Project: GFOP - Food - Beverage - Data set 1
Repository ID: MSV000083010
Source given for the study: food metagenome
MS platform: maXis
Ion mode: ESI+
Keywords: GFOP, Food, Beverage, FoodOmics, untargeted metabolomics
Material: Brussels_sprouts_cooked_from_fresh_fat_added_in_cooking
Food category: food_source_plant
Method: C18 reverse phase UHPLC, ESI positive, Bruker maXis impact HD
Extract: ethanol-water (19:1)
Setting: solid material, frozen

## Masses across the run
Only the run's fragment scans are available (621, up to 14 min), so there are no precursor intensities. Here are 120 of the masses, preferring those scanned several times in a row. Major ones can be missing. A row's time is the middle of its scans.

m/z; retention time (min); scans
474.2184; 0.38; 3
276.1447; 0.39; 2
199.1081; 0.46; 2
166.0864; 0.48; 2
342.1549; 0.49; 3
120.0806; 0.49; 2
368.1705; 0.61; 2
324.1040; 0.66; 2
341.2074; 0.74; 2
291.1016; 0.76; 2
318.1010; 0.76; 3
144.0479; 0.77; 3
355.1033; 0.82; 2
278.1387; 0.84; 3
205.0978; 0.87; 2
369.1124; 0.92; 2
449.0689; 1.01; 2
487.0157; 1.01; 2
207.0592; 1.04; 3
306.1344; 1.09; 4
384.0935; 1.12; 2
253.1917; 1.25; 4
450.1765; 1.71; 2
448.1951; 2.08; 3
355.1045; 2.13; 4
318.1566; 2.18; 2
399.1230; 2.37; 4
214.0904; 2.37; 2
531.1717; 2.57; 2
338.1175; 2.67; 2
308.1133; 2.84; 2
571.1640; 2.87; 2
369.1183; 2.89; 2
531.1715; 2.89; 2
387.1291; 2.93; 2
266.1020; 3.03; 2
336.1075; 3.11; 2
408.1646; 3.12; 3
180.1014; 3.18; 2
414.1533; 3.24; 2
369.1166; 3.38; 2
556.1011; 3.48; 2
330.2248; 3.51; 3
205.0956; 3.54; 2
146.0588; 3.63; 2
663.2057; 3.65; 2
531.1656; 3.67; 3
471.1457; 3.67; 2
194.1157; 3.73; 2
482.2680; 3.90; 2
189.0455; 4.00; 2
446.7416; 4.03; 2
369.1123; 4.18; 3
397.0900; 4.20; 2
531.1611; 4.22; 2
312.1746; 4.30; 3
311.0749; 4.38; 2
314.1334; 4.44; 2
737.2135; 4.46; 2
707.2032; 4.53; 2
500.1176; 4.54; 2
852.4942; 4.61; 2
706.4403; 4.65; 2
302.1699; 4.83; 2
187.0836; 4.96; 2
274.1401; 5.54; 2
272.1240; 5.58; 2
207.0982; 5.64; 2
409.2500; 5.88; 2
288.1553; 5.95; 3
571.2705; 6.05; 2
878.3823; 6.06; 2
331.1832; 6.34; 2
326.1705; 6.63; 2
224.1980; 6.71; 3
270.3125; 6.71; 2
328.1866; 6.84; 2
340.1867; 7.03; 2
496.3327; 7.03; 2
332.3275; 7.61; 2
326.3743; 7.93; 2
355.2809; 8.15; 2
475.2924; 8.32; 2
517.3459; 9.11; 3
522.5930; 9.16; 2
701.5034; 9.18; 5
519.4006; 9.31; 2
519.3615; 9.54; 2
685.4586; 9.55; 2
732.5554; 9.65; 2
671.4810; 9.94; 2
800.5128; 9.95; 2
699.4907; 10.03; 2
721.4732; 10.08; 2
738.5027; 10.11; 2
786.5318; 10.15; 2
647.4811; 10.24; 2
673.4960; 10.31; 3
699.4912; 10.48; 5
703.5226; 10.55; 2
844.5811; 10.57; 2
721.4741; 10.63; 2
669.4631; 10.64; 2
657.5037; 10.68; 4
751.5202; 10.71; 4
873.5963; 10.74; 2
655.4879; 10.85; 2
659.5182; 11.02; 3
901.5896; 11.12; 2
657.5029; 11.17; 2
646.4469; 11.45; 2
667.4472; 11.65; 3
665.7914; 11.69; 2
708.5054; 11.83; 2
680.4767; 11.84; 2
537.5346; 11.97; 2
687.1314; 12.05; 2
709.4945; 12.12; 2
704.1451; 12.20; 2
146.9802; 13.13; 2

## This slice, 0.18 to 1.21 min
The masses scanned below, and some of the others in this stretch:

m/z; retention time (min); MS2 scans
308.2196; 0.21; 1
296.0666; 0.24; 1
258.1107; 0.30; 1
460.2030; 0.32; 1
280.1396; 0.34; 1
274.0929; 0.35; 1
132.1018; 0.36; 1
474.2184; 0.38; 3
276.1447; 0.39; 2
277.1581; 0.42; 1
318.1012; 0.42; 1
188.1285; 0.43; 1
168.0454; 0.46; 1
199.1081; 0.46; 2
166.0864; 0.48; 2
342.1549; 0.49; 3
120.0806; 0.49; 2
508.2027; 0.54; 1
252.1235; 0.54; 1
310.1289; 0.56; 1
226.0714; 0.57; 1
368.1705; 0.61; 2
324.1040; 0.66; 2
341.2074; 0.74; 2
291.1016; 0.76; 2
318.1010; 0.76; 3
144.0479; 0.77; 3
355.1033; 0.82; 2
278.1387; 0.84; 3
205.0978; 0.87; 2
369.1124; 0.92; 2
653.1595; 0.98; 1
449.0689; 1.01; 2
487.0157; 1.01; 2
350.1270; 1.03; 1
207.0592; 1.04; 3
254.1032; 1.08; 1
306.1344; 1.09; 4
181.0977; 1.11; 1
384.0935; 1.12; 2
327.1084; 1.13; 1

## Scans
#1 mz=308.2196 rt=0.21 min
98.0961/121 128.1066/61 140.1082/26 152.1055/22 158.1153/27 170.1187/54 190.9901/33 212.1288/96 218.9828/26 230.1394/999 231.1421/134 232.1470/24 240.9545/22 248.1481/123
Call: Best ion formula, uncertain: C13H30N3O5+. A better scan would help confirm this. (p = 0.68).
Ranked candidates for C13H29N3O5 [M+H]+: NCCCNCCCCNCC(=O)C(O)C(O)C(O)CO (in silico) (0.11); other (0.89)
Peaks: 98.0961: C6H12N+; 128.1066: C7H14NO+ (C6H16N2O4 lost); 212.1288: C11H18NO3+; 230.1394: C11H20NO4+; 248.1481: C11H22NO5+ (C2H8N2 lost)

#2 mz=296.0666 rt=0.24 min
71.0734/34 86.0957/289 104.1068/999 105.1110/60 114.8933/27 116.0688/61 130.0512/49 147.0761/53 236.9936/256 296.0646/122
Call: [M+K]+ of C8H20NO6P, probably Glycero-3-phosphocholine, C[N+](C)(C)CCOP(=O)([O-])OCC(O)CO. (p = 0.86). Likely class: Glycerophospholipids.
Ranked candidates for C8H20NO6P [M+K]+: Glycero-3-phosphocholine, C[N+](C)(C)CCOP(=O)([O-])OCC(O)CO (0.86); other (0.14)
Peaks: 86.0957: C5H12N+; 104.1068: C5H14NO+ choline; 116.0688: C5H10NO2+; 130.0512: C5H8NO3+; 236.9936: C5H11KO6P+ (piece *CCOP(=O)([O-])OCC(O)CO); 296.0646: C8H20KNO6P+ precursor

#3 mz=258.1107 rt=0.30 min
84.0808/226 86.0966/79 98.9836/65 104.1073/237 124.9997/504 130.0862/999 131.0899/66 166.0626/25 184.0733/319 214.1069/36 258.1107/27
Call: Elutes with scan 2, and together they fit one molecule, C8H20NO6P, as [M+K]+ there and [M+H]+ here. That would make the ion C8H21NO6P+.
Peaks: 84.0808: C5H10N+; 86.0966: C5H12N+ (C3H9O6P lost); 98.9836: H4O4P+ (C8H17NO2 lost); 104.1073: C5H14NO+ (C3H7O5P lost); 124.9997: C2H6O4P+ (C6H15NO2 lost); 130.0862: C6H12NO2+; 184.0733: C5H15NO4P+ (C3H6O2 lost); 258.1107: C8H21NO6P+ precursor

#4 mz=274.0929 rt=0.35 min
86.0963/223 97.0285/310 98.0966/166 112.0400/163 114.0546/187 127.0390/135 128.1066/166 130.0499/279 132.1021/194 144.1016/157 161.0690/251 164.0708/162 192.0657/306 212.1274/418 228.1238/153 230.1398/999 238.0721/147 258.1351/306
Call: Best ion formula, uncertain: C11H16NO7+. A better scan would help confirm this. (p = 0.88).
Ranked candidates for C11H17NO8 [M+H-H2O]+: O=C(O)C1CCC(=O)N1CC1(O)OCC(O)C(O)C1O (0.07); N-Fructosyl pyroglutamate, O=C(O)C1CCC(=O)N1CC1(O)OC(CO)C(O)C1O (0.06); other (0.87)
Peaks: 86.0963: C5H12N+ (C6H4O7 lost); 97.0285: C5H5O2+ (C6H11NO5 lost); 98.0966: C6H12N+ (C5H4O7 lost); 112.0400: C5H6NO2+ (C6H10O5 lost); 114.0546: C5H8NO2+ (C6H8O5 lost); 127.0390: C6H7O3+ (C5H9NO4 lost); 128.1066: C7H14NO+ (C4H2O6 lost); 130.0499: C5H8NO3+ (C6H8O4 lost); 144.1016: C7H14NO2+ (C4H2O5 lost); 164.0708: C9H10NO2+ (C2H6O5 lost); 192.0657: C10H10NO3+; 238.0721: C11H12NO5+ (2 H2O lost)

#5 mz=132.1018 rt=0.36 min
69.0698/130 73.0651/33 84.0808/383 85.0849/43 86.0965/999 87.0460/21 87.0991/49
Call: Likely formula C6H13NO2 ([M+H]+, ion C6H14NO2+). (p = 0.74).
Ranked candidates for C6H13NO2 [M+H]+: Isoleucine, CCC(C)C(N)C(=O)O (0.18); Leucine, CC(C)CC(N)C(=O)O (0.08); Norleucine, CCCCC(N)C(=O)O (0.05); other (0.69)
Peaks: 69.0698: C5H9+ (CH5NO2 lost); 84.0808: C5H10N+ (CH4O2 lost); 86.0965: C5H12N+ (CH2O2 lost)

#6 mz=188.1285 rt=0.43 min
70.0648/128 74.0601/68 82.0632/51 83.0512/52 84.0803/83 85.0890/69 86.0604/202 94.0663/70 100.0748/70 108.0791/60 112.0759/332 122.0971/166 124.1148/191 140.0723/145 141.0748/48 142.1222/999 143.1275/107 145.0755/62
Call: Likely formula C9H17NO3 ([M+H]+, ion C9H18NO3+). (p = 0.82).
Ranked candidates for C9H17NO3 [M+H]+: 3-methyl-2-(2-oxopropylamino)pentanoic acid, CCC(C)C(NCC(C)=O)C(=O)O (0.10); 4-methyl-2-(2-oxopropylamino)pentanoic acid, CC(=O)CNC(CC(C)C)C(=O)O (0.07); other (0.83)
Peaks: 70.0648: C4H8N+ (C5H10O3 lost); 74.0601: C3H8NO+ (C6H10O2 lost); 82.0632: C5H8N+ (C4H10O3 lost); 84.0803: C5H10N+ (C4H8O3 lost); 86.0604: C4H8NO+ (C5H10O2 lost); 94.0663: C6H8N+; 100.0748: C5H10NO+ (C4H8O2 lost); 108.0791: C7H10N+; 112.0759: C6H10NO+ (C3H8O2 lost); 122.0971: C8H12N+; 142.1222: C8H16NO+ (CH2O2 lost)

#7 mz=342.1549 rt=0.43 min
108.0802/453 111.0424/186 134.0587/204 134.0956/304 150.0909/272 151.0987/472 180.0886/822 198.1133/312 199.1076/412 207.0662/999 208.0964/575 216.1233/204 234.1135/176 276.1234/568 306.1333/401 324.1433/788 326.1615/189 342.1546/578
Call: Best ion formula, uncertain: C16H24NO7+. (p = 0.52).
Peaks: 108.0802: C7H10N+; 111.0424: C6H7O2+; 134.0587: C8H8NO+; 134.0956: C9H12N+; 150.0909: C9H12NO+ (C7H12O6 lost); 198.1133: C10H16NO3+ (C6H8O4 lost); 207.0662: C11H11O4+ (C5H13NO3 lost); 208.0964: C11H14NO3+ (C5H10O4 lost); 216.1233: C10H18NO4+ (C6H6O3 lost); 234.1135: C13H16NO3+ (C3H8O4 lost); 276.1234: C15H18NO4+; 306.1333: C16H20NO5+ (2 H2O lost); 324.1433: C16H22NO6+ (H2O lost); 342.1546: C16H24NO7+ precursor

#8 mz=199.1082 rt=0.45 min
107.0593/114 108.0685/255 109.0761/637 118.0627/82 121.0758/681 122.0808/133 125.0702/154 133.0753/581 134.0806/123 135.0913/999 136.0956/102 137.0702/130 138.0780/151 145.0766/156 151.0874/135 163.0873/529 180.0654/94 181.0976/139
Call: Likely formula C9H14N2O3 ([M+H]+, ion C9H15N2O3+). (p = 0.99).
Ranked candidates for C9H14N2O3 [M+H]+: 2-Methyl-3-(2',3',4'-trihydroxybutyl)pyrazine, Cc1nccnc1CC(O)C(O)CO (0.36); 4-(6-methylpyrazin-2-yl)butane-1,2,3-triol, Cc1cncc(CC(O)C(O)CO)n1 (0.17); other (0.47)
Peaks: 107.0593: C6H7N2+ (C3H8O3 lost); 109.0761: C6H9N2+ (C3H6O3 lost); 121.0758: C7H9N2+ (C2H6O3 lost); 125.0702: C6H9N2O+ (C3H6O2 lost); 133.0753: C8H9N2+; 135.0913: C8H11N2+ (CH2O2 + H2O lost); 137.0702: C7H9N2O+ (C2H6O2 lost); 145.0766: C9H9N2+ (3 H2O lost); 151.0874: C8H11N2O+ (CH4O2 lost); 163.0873: C9H11N2O+ (2 H2O lost); 181.0976: C9H13N2O2+ (H2O lost)

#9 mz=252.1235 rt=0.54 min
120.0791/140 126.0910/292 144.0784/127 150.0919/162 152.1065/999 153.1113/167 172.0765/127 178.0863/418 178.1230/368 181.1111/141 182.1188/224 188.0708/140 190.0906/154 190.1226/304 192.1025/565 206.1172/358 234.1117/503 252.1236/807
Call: Composition C13H18NO4+; not identified further. (p = 0.99).
Peaks: 120.0791: C8H10N+ (C5H8O4 lost); 126.0910: C7H12NO+ (C6H6O3 lost); 150.0919: C9H12NO+ (C4H6O3 lost); 152.1065: C9H14NO+ (C4H4O3 lost); 172.0765: C11H10NO+; 178.0863: C10H12NO2+ (C3H6O2 lost); 178.1230: C11H16NO+ (C2H2O3 lost); 182.1188: C10H16NO2+ (C3H2O2 lost); 188.0708: C11H10NO2+; 190.1226: C12H16NO+ (CH2O3 lost); 192.1025: C11H14NO2+ (C2H4O2 lost); 206.1172: C12H16NO2+ (CH2O2 lost); 234.1117: C13H16NO3+ (H2O lost); 252.1236: C13H18NO4+ precursor

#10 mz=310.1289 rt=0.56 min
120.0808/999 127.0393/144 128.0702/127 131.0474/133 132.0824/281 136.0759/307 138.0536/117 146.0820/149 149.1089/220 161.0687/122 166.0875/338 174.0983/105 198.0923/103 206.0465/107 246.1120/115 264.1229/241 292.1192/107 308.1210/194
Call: Best ion formula, uncertain: C15H20NO6+. (p = 0.85).
Peaks: 120.0808: C8H10N+ (C7H10O6 lost); 127.0393: C6H7O3+ (C9H13NO3 lost); 128.0702: C6H10NO2+ (C9H10O4 lost); 131.0474: C9H7O+ (C6H13NO5 lost); 132.0824: C9H10N+ (C6H10O6 lost); 136.0759: C8H10NO+ (C7H10O5 lost); 138.0536: C7H8NO2+ (C8H12O4 lost); 146.0820: C6H12NO3+ (C9H8O3 lost); 166.0875: C9H12NO2+ (C6H8O4 lost); 198.0923: C13H12NO+; 206.0465: C10H8NO4+ (C5H12O2 lost); 246.1120: C14H16NO3+ (CH2O2 + H2O lost); 264.1229: C14H18NO4+ (CH2O2 lost); 292.1192: C15H18NO5+ (H2O lost)

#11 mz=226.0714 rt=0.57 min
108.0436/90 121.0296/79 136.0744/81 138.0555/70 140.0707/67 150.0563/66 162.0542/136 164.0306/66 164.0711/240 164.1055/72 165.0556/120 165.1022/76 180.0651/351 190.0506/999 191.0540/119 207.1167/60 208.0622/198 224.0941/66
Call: Likely formula C10H11NO5 ([M+H]+, ion C10H12NO5+). (p = 0.82).
Peaks: 108.0436: C6H6NO+ (C4H6O4 lost); 121.0296: C7H5O2+ (C3H7NO3 lost); 136.0744: C8H10NO+ (C2H2O4 lost); 138.0555: C7H8NO2+ (C3H4O3 lost); 140.0707: C7H10NO2+ (C3H2O3 lost); 150.0563: C8H8NO2+ (C2H4O3 lost); 162.0542: C9H8NO2+ (CH2O2 + H2O lost); 164.0711: C9H10NO2+ (CH2O3 lost); 165.0556: C9H9O3+ (CH3NO2 lost); 180.0651: C9H10NO3+ (CH2O2 lost); 190.0506: C10H8NO3+ (2 H2O lost); 208.0622: C10H10NO4+ (H2O lost)

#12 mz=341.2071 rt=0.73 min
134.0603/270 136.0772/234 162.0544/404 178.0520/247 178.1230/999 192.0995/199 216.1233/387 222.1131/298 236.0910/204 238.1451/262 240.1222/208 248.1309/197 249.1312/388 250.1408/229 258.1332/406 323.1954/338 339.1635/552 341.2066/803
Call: Best ion formula, uncertain: C17H29N2O5+. A better scan would help confirm this. (p = 0.54).
Peaks: 134.0603: C8H8NO+; 136.0772: C8H10NO+; 162.0544: C9H8NO2+; 178.1230: C11H16NO+ (C6H13NO4 lost); 216.1233: C10H18NO4+ (C7H11NO lost); 222.1131: C12H16NO3+ (C5H13NO2 lost); 238.1451: C13H20NO3+ (C4H9NO2 lost); 240.1222: C12H18NO4+ (C5H11NO lost); 250.1408: C14H20NO3+ (C3H9NO2 lost); 258.1332: C12H20NO5+ (C5H9N lost); 323.1954: C17H27N2O4+ (H2O lost); 341.2066: C17H29N2O5+ precursor

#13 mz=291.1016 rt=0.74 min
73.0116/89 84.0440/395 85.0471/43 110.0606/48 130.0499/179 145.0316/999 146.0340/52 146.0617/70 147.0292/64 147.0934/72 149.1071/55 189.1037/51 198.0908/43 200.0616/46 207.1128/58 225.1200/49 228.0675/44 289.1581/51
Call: [M+H]+ of C11H18N2O5S, probably Glutamyl-S-allylcysteine, C=CCSCC(NC(=O)CCC(N)C(=O)O)C(=O)O. (p = 0.79).
Ranked candidates for C11H18N2O5S [M+H]+: Glutamyl-S-allylcysteine, C=CCSCC(NC(=O)CCC(N)C(=O)O)C(=O)O (0.79); other (0.21)
Peaks: 73.0116: C3H5S+; 84.0440: C4H6NO+; 110.0606: C6H8NO+ (C5H11NO4S lost); 130.0499: C5H8NO3+ (piece *C(=O)CCC(N)C(=O)O); 145.0316: C6H9O2S+ (piece *C(CSCC=C)C(=O)O); 146.0617: C6H12NOS+ (C5H7NO4 lost); 147.0292: C5H7O5+ (C6H12N2S lost); 147.0934: C6H15N2S+ (C5H4O5 lost); 149.1071: C9H13N2+ (C2H6O5S lost); 207.1128: C11H15N2O2+; 228.0675: C10H14NO3S+ (CH5NO2 lost)

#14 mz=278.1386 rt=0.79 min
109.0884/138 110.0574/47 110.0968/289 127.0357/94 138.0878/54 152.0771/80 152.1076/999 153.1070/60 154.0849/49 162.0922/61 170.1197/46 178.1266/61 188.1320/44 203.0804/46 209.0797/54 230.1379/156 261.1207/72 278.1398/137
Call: Best ion formula, uncertain: C15H20NO4+. A better scan would help confirm this. (p = 0.70).
Peaks: 110.0968: C7H12N+ (C8H8O4 lost); 152.1076: C9H14NO+ (C6H6O3 lost); 154.0849: C8H12NO2+ (C7H8O2 lost); 162.0922: C10H12NO+ (C5H8O3 lost); 209.0797: C11H13O4+ (C4H7N lost); 278.1398: C15H20NO4+ precursor

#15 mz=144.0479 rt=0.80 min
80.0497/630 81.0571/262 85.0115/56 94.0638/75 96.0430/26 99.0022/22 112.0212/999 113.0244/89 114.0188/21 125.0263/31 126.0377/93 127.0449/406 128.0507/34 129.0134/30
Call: Likely formula C6H9NOS ([M+H]+, ion C6H10NOS+). (p = 0.70).
Peaks: 80.0497: C5H6N+ (CH4OS lost); 85.0115: C4H5S+ (C2H5NO lost); 94.0638: C6H8N+ (H2OS lost); 112.0212: C5H6NS+ (CH4O lost); 126.0377: C6H8NS+ (H2O lost)

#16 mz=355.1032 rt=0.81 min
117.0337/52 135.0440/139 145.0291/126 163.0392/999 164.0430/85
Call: [M+H]+ of C16H18O9, probably Chlorogenic Acid, O=C(C=Cc1ccc(O)c(O)c1)OC1CC(O)(C(=O)O)CC(O)C1O. (p = 0.87). Likely class: Cinnamic acids and derivatives.
Ranked candidates for C16H18O9 [M+H]+: Chlorogenic Acid, O=C(C=Cc1ccc(O)c(O)c1)OC1CC(O)(C(=O)O)CC(O)C1O (0.87); Cryptochlorogenic acid, O=C(C=Cc1ccc(O)c(O)c1)OC1C(O)CC(O)(C(=O)O)CC1O (0.04); other (0.09)
Peaks: 117.0337: C8H5O+; 135.0440: C8H7O2+ (piece *C=Cc1ccc(O)c(O)c1); 145.0291: C9H5O2+; 163.0392: C9H7O3+ caffeoyl acylium

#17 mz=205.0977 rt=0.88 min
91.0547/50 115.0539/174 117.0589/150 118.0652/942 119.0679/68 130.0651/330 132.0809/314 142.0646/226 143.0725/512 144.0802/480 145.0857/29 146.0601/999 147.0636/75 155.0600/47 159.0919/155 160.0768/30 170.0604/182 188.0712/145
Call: [M+H]+ of C11H12N2O2, probably Tryptophan, NC(Cc1c[nH]c2ccccc12)C(=O)O. (p = 0.72). Likely class: Indoles and derivatives.
Ranked candidates for C11H12N2O2 [M+H]+: Tryptophan, NC(Cc1c[nH]c2ccccc12)C(=O)O (0.72); other (0.28)
Peaks: 91.0547: C7H7+ (C4H6N2O2 lost); 115.0539: C9H7+ (C2H6N2O2 lost); 118.0652: C8H8N+ (piece *c1c[nH]c2ccccc12); 130.0651: C9H8N+ indolylmethyl (quinolinium); 132.0809: C9H10N+ (piece *Cc1c[nH]c2ccccc12); 142.0646: C10H8N+ (CH5NO2 lost); 144.0802: C10H10N+ (CH3NO2 lost); 146.0601: C9H8NO+ (C2H5NO lost); 155.0600: C10H7N2+; 159.0919: C10H11N2+ tryptophan immonium; 170.0604: C11H8NO+ (H2O + NH3 lost); 188.0712: C11H10NO2+ (NH3 lost)

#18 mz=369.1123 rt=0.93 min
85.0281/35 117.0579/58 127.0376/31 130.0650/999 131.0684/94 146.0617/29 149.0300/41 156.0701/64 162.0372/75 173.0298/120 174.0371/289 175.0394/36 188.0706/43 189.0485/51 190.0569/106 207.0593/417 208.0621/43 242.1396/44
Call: [M+H]+ of C16H20N2O6S, probably 3-Indolylmethyldesulfoglucosinolate, OCC1OC(SC(Cc2c[nH]c3ccccc23)=NO)C(O)C(O)C1O. (p = 0.76).
Ranked candidates for C16H20N2O6S [M+H]+: 3-Indolylmethyldesulfoglucosinolate, OCC1OC(SC(Cc2c[nH]c3ccccc23)=NO)C(O)C(O)C1O (0.76); other (0.24)
Peaks: 130.0650: C9H8N+ indolylmethyl (quinolinium); 162.0372: C9H8NS+; 174.0371: C10H8NS+ (C6H13NO6 lost); 188.0706: C11H10NO2+ (C5H11NO4S lost); 189.0485: C10H9N2S+ (C6H12O6 lost); 207.0593: C10H11N2OS+ (piece *SC(Cc1c[nH]c2ccccc12)=NO)

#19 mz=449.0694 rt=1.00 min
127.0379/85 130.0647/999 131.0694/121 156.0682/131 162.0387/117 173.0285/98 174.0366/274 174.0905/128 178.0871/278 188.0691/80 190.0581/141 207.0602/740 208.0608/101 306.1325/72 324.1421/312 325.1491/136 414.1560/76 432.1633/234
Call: Likely Indolylmethyl glucosinolate, O=S(=O)(O)ON=C(Cc1c[nH]c2ccccc12)SC1OC(CO)C(O)C(O)C1O or a close isomer (C16H20N2O9S2, [M+H]+). (p = 0.84).
Ranked candidates for C16H20N2O9S2 [M+H]+: Indolylmethyl glucosinolate, O=S(=O)(O)ON=C(Cc1c[nH]c2ccccc12)SC1OC(CO)C(O)C(O)C1O (0.34); O=S(=O)(O)ON=C(Cc1cc2ccccc2[nH]1)SC1OC(CO)C(O)C(O)C1O (0.05); other (0.61)
Peaks: 127.0379: C6H7O3+; 130.0647: C9H8N+; 174.0366: C10H8NS+; 174.0905: C11H12NO+; 188.0691: C11H10NO2+

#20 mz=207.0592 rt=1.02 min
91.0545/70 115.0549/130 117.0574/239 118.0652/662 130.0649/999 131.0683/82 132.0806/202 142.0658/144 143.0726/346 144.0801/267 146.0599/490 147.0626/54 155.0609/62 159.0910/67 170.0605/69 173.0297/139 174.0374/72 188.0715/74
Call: Likely formula C10H10N2OS ([M+H]+, ion C10H11N2OS+). (p = 0.93).
Peaks: 91.0545: C7H7+ (C3H4N2OS lost); 115.0549: C9H7+ (CH4N2OS lost); 118.0652: C8H8N+ (C2H3NOS lost); 130.0649: C9H8N+ (CH3NOS lost); 132.0806: C9H10N+ (CHNOS lost); 142.0658: C10H8N+ (H3NOS lost); 144.0801: C10H10N+ (HNOS lost); 146.0599: C9H8NO+ (CH3NS lost); 155.0609: C10H7N2+; 159.0910: C10H11N2+ (OS lost)

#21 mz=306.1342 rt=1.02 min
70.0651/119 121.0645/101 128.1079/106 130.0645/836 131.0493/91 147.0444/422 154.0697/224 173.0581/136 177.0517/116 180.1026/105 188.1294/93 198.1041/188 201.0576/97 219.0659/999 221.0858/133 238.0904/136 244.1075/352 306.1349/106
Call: Composition C16H20NO5+; not identified further. A better scan would help confirm this. (p = 0.92).
Peaks: 70.0651: C4H8N+; 121.0645: C8H9O+ (C8H11NO4 lost); 128.1079: C7H14NO+ (C9H6O4 lost); 130.0645: C9H8N+ (C7H12O5 lost); 131.0493: C9H7O+ (C7H13NO4 lost); 147.0444: C9H7O2+ (C7H13NO3 lost); 154.0697: C4H12NO5+ (C12H8 lost); 173.0581: C11H9O2+ (C5H11NO3 lost); 180.1026: C10H14NO2+ (C6H6O3 lost); 219.0659: C12H11O4+ (C4H9NO lost); 306.1349: C16H20NO5+ precursor

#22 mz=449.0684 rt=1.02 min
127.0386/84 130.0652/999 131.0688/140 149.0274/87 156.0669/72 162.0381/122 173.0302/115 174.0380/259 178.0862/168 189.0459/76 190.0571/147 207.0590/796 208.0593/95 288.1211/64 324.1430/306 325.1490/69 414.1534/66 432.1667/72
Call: Likely Indolylmethyl glucosinolate, O=S(=O)(O)ON=C(Cc1c[nH]c2ccccc12)SC1OC(CO)C(O)C(O)C1O or a close isomer (C16H20N2O9S2, [M+H]+). (p = 0.86).
Ranked candidates for C16H20N2O9S2 [M+H]+: Indolylmethyl glucosinolate, O=S(=O)(O)ON=C(Cc1c[nH]c2ccccc12)SC1OC(CO)C(O)C(O)C1O (0.35); O=S(=O)(O)ON=C(Cc1cc2ccccc2[nH]1)SC1OC(CO)C(O)C(O)C1O (0.05); other (0.60)
Peaks: 127.0386: C6H7O3+; 130.0652: C9H8N+; 149.0274: C5H9O3S+; 156.0669: C7H10NO3+; 178.0862: C10H12NO2+; 208.0593: C10H10NO4+

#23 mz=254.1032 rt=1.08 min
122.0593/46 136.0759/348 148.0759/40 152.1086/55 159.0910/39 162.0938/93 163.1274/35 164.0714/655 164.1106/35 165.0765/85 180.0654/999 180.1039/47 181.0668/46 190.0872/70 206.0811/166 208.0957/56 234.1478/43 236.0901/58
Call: Likely formula C12H15NO5 ([M+H]+, ion C12H16NO5+). (p = 0.73).
Peaks: 122.0593: C7H8NO+ (C5H8O4 lost); 136.0759: C8H10NO+ (C4H6O4 lost); 148.0759: C9H10NO+ (C3H6O4 lost); 164.0714: C9H10NO2+ (C3H6O3 lost); 180.0654: C9H10NO3+ (C3H6O2 lost); 190.0872: C11H12NO2+ (CH2O2 + H2O lost); 206.0811: C11H12NO3+ (CH4O2 lost); 208.0957: C11H14NO3+ (CH2O2 lost); 236.0901: C12H14NO4+ (H2O lost)

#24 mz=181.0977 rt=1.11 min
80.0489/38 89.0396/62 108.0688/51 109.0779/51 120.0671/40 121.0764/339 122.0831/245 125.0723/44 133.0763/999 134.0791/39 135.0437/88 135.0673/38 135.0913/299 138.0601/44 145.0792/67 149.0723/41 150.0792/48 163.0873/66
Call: Composition C9H13N2O2+; not identified further. (p = 1.00).
Peaks: 89.0396: C7H5+ (C2H8N2O2 lost); 121.0764: C7H9N2+ (C2H4O2 lost); 125.0723: C6H9N2O+ (C3H4O lost); 133.0763: C8H9N2+ (CH4O2 lost); 135.0437: C8H7O2+ (CH6N2 lost); 135.0913: C8H11N2+ (CH2O2 lost); 149.0723: C8H9N2O+ (CH4O lost); 163.0873: C9H11N2O+ (H2O lost)

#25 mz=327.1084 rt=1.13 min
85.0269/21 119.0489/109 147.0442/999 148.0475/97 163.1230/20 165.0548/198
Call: Likely Coumaroyl Hexoside, O=C(C=Cc1ccc(O)cc1)OC1OC(CO)C(O)C(O)C1O or a close isomer (C15H18O8, [M+H]+). (p = 0.80).
Ranked candidates for C15H18O8 [M+H]+: Coumaroyl Hexoside, O=C(C=Cc1ccc(O)cc1)OC1OC(CO)C(O)C(O)C1O (0.29); O=C(O)C=Cc1ccc(OC2OC(CO)C(O)C(O)C2O)cc1 (0.07); O=C(C=Cc1ccccc1O)OC1OC(CO)C(O)C(O)C1O (0.04); O=C(C=Cc1ccc(O)cc1)OCC1OC(O)C(O)C(O)C1O (0.03); O=c1ccc2c(o1)CC(OC1OC(CO)C(O)C(O)C1O)C=C2 (0.03); other (0.54)
Peaks: 119.0489: C8H7O+; 147.0442: C9H7O2+ (C6H12O6 lost); 165.0548: C9H9O3+ (C6H10O5 lost)

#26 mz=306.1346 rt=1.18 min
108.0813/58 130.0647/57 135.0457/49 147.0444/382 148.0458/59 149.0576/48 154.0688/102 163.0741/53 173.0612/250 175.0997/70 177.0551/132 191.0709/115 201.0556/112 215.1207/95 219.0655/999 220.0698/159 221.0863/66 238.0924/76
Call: Composition C16H20NO5+; not identified further. (p = 1.00).
Peaks: 108.0813: C7H10N+ (C9H10O5 lost); 130.0647: C9H8N+ (C7H12O5 lost); 147.0444: C9H7O2+ (C7H13NO3 lost); 149.0576: C9H9O2+ (C7H11NO3 lost); 154.0688: C4H12NO5+ (C12H8 lost); 163.0741: C10H11O2+ (C6H9NO3 lost); 173.0612: C11H9O2+ (C5H11NO3 lost); 177.0551: C10H9O3+ (C6H11NO2 lost); 191.0709: C11H11O3+ (C5H9NO2 lost); 201.0556: C12H9O3+ (C4H11NO2 lost); 219.0655: C12H11O4+ (C4H9NO lost)

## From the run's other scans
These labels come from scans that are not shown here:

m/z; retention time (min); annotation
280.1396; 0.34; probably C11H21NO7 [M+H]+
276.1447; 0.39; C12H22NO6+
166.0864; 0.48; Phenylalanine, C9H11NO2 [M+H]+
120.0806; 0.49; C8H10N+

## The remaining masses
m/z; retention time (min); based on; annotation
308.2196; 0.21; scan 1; tentatively C13H30N3O5+
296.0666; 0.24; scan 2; likely Glycero-3-phosphocholine, C8H20NO6P [M+K]+
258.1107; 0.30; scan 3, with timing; probably [M+H]+ of the molecule that gives 296.0666 (likely Glycero-3-phosphocholine)
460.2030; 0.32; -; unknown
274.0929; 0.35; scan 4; tentatively C11H16NO7+
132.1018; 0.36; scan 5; probably C6H13NO2 [M+H]+
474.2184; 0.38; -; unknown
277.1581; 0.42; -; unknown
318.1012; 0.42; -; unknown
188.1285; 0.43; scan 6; probably C9H17NO3 [M+H]+
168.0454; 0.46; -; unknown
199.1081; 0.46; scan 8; probably C9H14N2O3 [M+H]+
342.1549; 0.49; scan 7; tentatively C16H24NO7+
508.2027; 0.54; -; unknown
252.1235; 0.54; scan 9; C13H18NO4+
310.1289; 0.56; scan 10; tentatively C15H20NO6+
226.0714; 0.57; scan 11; probably C10H11NO5 [M+H]+
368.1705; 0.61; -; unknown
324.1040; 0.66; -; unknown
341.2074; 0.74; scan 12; tentatively C17H29N2O5+
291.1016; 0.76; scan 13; likely Glutamyl-S-allylcysteine, C11H18N2O5S [M+H]+
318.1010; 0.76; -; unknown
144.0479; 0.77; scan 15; probably C6H9NOS [M+H]+
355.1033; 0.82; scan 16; likely Chlorogenic Acid, C16H18O9 [M+H]+
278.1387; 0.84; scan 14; tentatively C15H20NO4+
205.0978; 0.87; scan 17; likely Tryptophan, C11H12N2O2 [M+H]+
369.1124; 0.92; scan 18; likely 3-Indolylmethyldesulfoglucosinolate, C16H20N2O6S [M+H]+
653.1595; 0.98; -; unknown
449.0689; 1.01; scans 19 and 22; likely Indolylmethyl glucosinolate or an isomer, C16H20N2O9S2 [M+H]+
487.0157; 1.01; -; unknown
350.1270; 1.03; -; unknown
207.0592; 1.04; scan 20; probably C10H10N2OS [M+H]+
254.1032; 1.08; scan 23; probably C12H15NO5 [M+H]+
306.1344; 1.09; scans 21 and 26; probably C16H20NO5+
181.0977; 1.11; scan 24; C9H13N2O2+
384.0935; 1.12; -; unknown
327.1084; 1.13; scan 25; likely Coumaroyl Hexoside or an isomer, C15H18O8 [M+H]+

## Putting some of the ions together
- At 0.24 min, 2 masses probably come from one molecule, likely Glycero-3-phosphocholine (C8H20NO6P): 296.0666 [M+K]+ and 258.1107 [M+H]+.